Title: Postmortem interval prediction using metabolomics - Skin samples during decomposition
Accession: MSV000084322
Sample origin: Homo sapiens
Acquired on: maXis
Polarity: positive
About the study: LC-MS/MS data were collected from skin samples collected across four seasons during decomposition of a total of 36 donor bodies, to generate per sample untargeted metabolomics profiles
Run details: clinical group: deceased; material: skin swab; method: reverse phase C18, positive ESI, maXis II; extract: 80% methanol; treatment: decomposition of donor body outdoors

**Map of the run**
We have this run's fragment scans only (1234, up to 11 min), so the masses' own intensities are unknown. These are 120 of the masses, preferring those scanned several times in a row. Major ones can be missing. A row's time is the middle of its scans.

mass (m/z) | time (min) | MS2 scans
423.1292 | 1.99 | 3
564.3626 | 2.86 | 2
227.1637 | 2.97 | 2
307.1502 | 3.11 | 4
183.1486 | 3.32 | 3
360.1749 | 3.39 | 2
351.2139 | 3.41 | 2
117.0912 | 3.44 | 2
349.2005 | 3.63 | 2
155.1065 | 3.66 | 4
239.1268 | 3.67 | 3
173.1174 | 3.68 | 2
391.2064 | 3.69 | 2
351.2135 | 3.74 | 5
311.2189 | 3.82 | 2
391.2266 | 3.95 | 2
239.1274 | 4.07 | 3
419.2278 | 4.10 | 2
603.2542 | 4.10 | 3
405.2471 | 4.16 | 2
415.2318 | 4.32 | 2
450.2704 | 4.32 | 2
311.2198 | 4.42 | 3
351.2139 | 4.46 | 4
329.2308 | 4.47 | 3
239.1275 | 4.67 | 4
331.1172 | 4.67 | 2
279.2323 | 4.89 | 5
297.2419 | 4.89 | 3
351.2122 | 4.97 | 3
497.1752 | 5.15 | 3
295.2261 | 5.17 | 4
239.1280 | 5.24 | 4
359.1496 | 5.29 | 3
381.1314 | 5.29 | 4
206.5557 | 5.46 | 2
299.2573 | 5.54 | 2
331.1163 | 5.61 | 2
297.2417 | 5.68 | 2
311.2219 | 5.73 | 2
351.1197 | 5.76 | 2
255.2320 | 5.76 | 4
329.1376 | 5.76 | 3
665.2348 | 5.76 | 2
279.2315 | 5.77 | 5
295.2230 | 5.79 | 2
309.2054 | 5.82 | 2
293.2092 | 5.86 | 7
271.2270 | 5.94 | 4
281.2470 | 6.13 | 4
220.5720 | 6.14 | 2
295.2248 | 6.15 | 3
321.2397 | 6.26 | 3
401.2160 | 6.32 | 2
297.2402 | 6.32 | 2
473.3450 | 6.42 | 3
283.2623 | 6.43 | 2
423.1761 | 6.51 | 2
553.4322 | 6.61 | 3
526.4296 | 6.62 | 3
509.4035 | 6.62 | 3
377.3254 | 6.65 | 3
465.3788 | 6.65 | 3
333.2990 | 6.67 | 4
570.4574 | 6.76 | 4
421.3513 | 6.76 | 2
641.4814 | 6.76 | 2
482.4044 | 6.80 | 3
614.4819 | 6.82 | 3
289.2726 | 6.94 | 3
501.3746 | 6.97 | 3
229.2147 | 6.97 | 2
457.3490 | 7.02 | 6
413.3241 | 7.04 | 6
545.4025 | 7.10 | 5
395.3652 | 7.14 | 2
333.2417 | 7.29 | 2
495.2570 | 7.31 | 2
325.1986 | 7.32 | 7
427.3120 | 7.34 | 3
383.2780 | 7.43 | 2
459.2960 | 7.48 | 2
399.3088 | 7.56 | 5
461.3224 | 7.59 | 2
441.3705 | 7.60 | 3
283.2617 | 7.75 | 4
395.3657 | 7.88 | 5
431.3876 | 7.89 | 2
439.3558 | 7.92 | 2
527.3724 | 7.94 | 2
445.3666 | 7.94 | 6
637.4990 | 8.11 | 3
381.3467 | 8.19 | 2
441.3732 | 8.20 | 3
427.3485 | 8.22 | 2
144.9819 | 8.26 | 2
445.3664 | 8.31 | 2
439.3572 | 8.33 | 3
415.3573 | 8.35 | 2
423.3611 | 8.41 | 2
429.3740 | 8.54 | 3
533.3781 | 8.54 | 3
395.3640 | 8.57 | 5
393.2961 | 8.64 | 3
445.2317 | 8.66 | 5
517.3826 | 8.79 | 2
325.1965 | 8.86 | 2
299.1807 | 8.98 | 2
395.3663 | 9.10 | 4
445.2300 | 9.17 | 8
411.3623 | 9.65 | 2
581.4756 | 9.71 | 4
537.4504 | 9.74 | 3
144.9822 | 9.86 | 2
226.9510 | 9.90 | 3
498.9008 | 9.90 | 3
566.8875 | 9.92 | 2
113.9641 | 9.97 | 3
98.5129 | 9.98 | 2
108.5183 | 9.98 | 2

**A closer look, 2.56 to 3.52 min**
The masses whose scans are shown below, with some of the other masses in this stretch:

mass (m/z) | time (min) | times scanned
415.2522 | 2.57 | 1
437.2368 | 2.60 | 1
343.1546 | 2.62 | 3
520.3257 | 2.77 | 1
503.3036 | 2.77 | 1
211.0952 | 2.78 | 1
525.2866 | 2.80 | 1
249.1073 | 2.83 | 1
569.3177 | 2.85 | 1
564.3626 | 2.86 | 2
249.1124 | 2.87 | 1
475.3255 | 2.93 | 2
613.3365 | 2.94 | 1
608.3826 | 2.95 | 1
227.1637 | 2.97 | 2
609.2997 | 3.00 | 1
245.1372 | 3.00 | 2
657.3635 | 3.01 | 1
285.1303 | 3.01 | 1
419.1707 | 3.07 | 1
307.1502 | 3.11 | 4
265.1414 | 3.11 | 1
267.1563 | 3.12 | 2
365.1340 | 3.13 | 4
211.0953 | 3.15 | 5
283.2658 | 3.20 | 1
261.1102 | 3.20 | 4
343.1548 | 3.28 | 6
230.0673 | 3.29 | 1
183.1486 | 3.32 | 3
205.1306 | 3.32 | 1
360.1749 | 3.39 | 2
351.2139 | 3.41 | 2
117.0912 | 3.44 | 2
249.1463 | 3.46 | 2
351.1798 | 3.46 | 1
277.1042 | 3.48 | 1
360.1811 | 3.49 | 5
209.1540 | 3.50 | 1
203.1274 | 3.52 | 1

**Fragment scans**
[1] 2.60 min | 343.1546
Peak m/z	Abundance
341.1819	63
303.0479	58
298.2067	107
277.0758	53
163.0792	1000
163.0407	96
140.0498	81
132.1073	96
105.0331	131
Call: Likely Di(propylene glycol) dibenzoate, CC(COCC(C)OC(=O)c1ccccc1)OC(=O)c1ccccc1 (C20H22O5, [M+H]+). Much of the strong signal is not assigned to this ion.

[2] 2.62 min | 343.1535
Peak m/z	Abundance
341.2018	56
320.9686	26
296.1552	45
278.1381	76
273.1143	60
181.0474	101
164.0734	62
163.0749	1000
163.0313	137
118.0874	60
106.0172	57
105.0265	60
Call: Tentatively Di(propylene glycol) dibenzoate, CC(COCC(C)OC(=O)c1ccccc1)OC(=O)c1ccccc1 (C20H22O5, [M+H]+). A better scan would help confirm this. (p = 0.50).
Fragment ions:
  163.0749 C10H11O2+ loss of C10H12O3
  273.1143 C16H17O4+ loss of C4H6O
Ranked candidates for C20H22O5 [M+H]+:
  Di(propylene glycol) dibenzoate, CC(COCC(C)OC(=O)c1ccccc1)OC(=O)c1ccccc1: 0.50
  2-(2-benzoyloxypropoxy)propyl benzoate, CC(COC(=O)c1ccccc1)OCC(C)OC(=O)c1ccccc1: 0.04
  3-(2-benzoyloxypropoxy)propyl benzoate, CC(COCCCOC(=O)c1ccccc1)OC(=O)c1ccccc1: 0.03
  not listed: 0.43

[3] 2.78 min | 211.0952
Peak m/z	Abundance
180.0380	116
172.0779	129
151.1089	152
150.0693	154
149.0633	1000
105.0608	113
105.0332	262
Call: The ion is C11H15O4+. A better scan would help confirm this. Much of the strong signal is not assigned to this ion.

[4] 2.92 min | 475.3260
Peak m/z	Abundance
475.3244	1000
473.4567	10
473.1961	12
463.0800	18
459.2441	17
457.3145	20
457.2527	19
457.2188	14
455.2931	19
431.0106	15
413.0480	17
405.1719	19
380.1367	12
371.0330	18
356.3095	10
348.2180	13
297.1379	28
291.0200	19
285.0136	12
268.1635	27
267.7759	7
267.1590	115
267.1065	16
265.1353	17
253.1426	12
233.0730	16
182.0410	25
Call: Losses from the precursor: H2O to 457.3145. Tentative formulas, best first: C26H43N4O4+, score 0.10. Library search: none.

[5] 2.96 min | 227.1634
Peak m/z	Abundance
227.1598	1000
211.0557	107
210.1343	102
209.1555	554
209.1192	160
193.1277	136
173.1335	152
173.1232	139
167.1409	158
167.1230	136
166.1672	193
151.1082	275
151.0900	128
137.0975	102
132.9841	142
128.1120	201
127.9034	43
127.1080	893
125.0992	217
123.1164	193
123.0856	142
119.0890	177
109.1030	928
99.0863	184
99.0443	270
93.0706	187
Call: Losses from the precursor: 3 H2O to 173.1335. Fragments with one fitting formula: 93.0706 C7H9+. No confident formula. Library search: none.

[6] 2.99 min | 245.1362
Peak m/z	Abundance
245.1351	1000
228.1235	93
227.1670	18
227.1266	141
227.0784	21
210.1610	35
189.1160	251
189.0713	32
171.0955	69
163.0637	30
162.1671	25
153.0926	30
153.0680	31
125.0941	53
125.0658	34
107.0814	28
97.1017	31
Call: Losses from the precursor: H2O to 227.1266. Fragments with one fitting formula: 97.1017 C7H13+. No confident formula. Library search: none.

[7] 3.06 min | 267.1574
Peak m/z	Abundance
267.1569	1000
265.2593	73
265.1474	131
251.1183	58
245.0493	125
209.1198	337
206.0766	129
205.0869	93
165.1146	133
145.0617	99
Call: Ion formula probably C15H23O4+. A better scan would help confirm this.

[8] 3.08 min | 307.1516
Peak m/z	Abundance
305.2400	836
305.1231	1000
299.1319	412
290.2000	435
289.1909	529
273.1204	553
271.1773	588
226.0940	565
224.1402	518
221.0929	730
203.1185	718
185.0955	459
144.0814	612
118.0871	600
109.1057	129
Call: Losses from the precursor: HCl to 271.1773. Fragments with one fitting formula: 144.0814 C10H10N+, 118.0871 C5H12NO2+. No confident formula. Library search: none.

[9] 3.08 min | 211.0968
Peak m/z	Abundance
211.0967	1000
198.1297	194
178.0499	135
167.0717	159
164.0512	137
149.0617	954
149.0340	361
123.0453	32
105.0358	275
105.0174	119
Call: Ion formula probably C11H15O4+. A better scan would help confirm this. Much of the strong signal is not assigned to this ion.

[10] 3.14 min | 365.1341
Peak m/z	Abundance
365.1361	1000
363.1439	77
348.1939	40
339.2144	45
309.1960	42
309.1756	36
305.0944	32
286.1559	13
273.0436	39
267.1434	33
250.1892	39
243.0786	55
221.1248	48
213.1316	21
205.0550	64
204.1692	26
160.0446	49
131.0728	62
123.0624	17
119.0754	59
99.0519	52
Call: Ion formula probably C20H22NaO5+. Another ion of the same compound would help confirm this.

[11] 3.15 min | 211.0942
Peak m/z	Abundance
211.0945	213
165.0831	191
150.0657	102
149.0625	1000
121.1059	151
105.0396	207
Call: The ion is C11H15O4+. A better scan would help confirm this. Much of the strong signal is not assigned to this ion.

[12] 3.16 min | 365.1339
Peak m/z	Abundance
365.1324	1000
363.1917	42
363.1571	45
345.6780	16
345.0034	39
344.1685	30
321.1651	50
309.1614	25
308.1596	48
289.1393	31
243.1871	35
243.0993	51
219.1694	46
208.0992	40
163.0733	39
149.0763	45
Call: The ion is C20H22NaO5+. Another ion of the same compound would help confirm this.

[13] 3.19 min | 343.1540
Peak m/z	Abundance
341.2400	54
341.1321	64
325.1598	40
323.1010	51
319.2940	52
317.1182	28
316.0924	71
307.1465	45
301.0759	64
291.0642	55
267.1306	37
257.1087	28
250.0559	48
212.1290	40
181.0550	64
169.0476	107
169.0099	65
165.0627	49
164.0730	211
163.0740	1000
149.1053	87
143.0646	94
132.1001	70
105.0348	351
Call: Likely Di(propylene glycol) dibenzoate, CC(COCC(C)OC(=O)c1ccccc1)OC(=O)c1ccccc1 (C20H22O5, [M+H]+). A better scan would help confirm this. (p = 0.74).
Fragment ions:
  105.0348 C7H5O+ benzoyl
  163.0740 C10H11O2+ loss of C10H12O3
Ranked candidates for C20H22O5 [M+H]+:
  Di(propylene glycol) dibenzoate, CC(COCC(C)OC(=O)c1ccccc1)OC(=O)c1ccccc1: 0.74
  2-(2-benzoyloxypropoxy)propyl benzoate, CC(COC(=O)c1ccccc1)OCC(C)OC(=O)c1ccccc1: 0.05
  3-(2-benzoyloxypropoxy)propyl benzoate, CC(COCCCOC(=O)c1ccccc1)OC(=O)c1ccccc1: 0.04
  not listed: 0.17

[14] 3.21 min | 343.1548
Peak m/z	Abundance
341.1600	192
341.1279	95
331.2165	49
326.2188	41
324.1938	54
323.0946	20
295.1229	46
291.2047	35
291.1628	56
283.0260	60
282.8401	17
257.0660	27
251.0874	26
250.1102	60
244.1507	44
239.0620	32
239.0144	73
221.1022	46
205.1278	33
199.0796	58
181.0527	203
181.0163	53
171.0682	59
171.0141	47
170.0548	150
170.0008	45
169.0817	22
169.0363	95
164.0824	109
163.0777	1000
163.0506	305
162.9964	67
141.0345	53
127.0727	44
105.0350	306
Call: Ion formula probably C20H23O5+. Much of the strong signal is not assigned to this ion.

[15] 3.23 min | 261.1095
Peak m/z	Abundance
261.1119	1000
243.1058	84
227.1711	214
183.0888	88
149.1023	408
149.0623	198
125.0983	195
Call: Ion formula probably C13H18NaO4+. Another ion of the same compound would help confirm this.

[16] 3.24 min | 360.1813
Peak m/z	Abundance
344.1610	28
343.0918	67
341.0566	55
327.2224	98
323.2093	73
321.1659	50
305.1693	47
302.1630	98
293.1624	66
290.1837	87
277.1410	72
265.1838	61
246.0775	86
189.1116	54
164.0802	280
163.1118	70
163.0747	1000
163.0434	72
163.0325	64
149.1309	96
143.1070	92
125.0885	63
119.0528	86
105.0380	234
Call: [M+NH4]+ of C20H22O5; probably Di(propylene glycol) dibenzoate, CC(COCC(C)OC(=O)c1ccccc1)OC(=O)c1ccccc1 or a near isomer. A better scan would help confirm this. (p = 0.79).
Fragment ions:
  143.1070 C8H15O2+
  149.1309 C11H17+
  163.0747 C10H11O2+ loss of C10H15NO3
  163.1118 C11H15O+ loss of C9H11NO4
  189.1116 C9H17O4+ loss of C11H9NO
  246.0775 C13H12NO4+ loss of C7H14O
  277.1410 C16H21O4+ loss of C4H5NO
Ranked candidates for C20H22O5 [M+NH4]+:
  Di(propylene glycol) dibenzoate, CC(COCC(C)OC(=O)c1ccccc1)OC(=O)c1ccccc1: 0.46
  2-(2-benzoyloxypropoxy)propyl benzoate, CC(COC(=O)c1ccccc1)OCC(C)OC(=O)c1ccccc1: 0.19
  2-(1-benzoyloxypropan-2-yloxy)propyl benzoate, CC(COC(=O)c1ccccc1)OC(C)COC(=O)c1ccccc1: 0.09
  3-(3-benzoyloxypropoxy)propyl benzoate, O=C(OCCCOCCCOC(=O)c1ccccc1)c1ccccc1: 0.08
  not listed: 0.18

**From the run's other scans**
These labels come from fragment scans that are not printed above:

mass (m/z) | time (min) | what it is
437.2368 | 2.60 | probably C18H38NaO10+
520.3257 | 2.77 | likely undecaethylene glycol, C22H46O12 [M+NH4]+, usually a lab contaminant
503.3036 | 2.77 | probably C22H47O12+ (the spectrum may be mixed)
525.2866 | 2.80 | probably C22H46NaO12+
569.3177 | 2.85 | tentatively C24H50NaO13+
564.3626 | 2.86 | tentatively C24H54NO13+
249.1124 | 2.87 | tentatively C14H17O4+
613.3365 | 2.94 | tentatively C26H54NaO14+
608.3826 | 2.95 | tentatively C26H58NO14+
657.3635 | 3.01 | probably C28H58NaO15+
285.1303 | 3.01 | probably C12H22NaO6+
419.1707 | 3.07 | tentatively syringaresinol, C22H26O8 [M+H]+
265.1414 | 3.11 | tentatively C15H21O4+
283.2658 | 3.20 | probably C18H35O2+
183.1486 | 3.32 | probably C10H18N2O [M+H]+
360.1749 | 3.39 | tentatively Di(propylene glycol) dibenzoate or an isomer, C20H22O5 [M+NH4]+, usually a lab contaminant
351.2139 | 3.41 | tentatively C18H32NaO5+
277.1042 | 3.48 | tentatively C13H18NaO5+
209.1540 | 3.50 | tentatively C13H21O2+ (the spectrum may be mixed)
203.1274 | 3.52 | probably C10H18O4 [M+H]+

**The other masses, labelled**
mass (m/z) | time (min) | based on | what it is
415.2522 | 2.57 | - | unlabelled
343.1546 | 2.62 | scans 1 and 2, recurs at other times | likely Di(propylene glycol) dibenzoate, C20H22O5 [M+H]+ (the spectrum may be mixed), usually a lab contaminant (perhaps background, or a peak's tail)
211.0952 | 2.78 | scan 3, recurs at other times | probably C11H15O4+ (the spectrum may be mixed) (perhaps background, or a peak's tail)
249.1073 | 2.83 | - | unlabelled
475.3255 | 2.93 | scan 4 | unlabelled
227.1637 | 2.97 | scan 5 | unlabelled
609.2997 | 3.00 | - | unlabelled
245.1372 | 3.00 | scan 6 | unlabelled
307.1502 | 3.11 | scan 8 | unlabelled
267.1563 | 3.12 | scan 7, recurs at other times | tentatively C15H23O4+ (perhaps background, or a peak's tail)
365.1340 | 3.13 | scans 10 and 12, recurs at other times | tentatively C20H22NaO5+ (perhaps background, or a peak's tail)
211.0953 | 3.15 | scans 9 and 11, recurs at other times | tentatively C11H15O4+ (the spectrum may be mixed) (perhaps background, or a peak's tail)
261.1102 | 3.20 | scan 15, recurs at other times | tentatively C13H18NaO4+ (perhaps background, or a peak's tail)
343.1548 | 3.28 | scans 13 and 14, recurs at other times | likely Di(propylene glycol) dibenzoate, C20H22O5 [M+H]+, usually a lab contaminant (perhaps background, or a peak's tail)
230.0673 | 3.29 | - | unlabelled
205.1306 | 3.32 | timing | probably [M+Na]+ of the molecule that gives 183.1486 (C10H18N2O)
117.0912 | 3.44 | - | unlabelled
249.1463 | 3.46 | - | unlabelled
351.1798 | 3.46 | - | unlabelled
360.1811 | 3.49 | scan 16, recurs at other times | likely Di(propylene glycol) dibenzoate or an isomer, C20H22O5 [M+NH4]+, usually a lab contaminant (perhaps background, or a peak's tail)

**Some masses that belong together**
- At 3.32 min, 2 masses probably come from one molecule, C10H18N2O: 183.1486 [M+H]+ and 205.1306 [M+Na]+.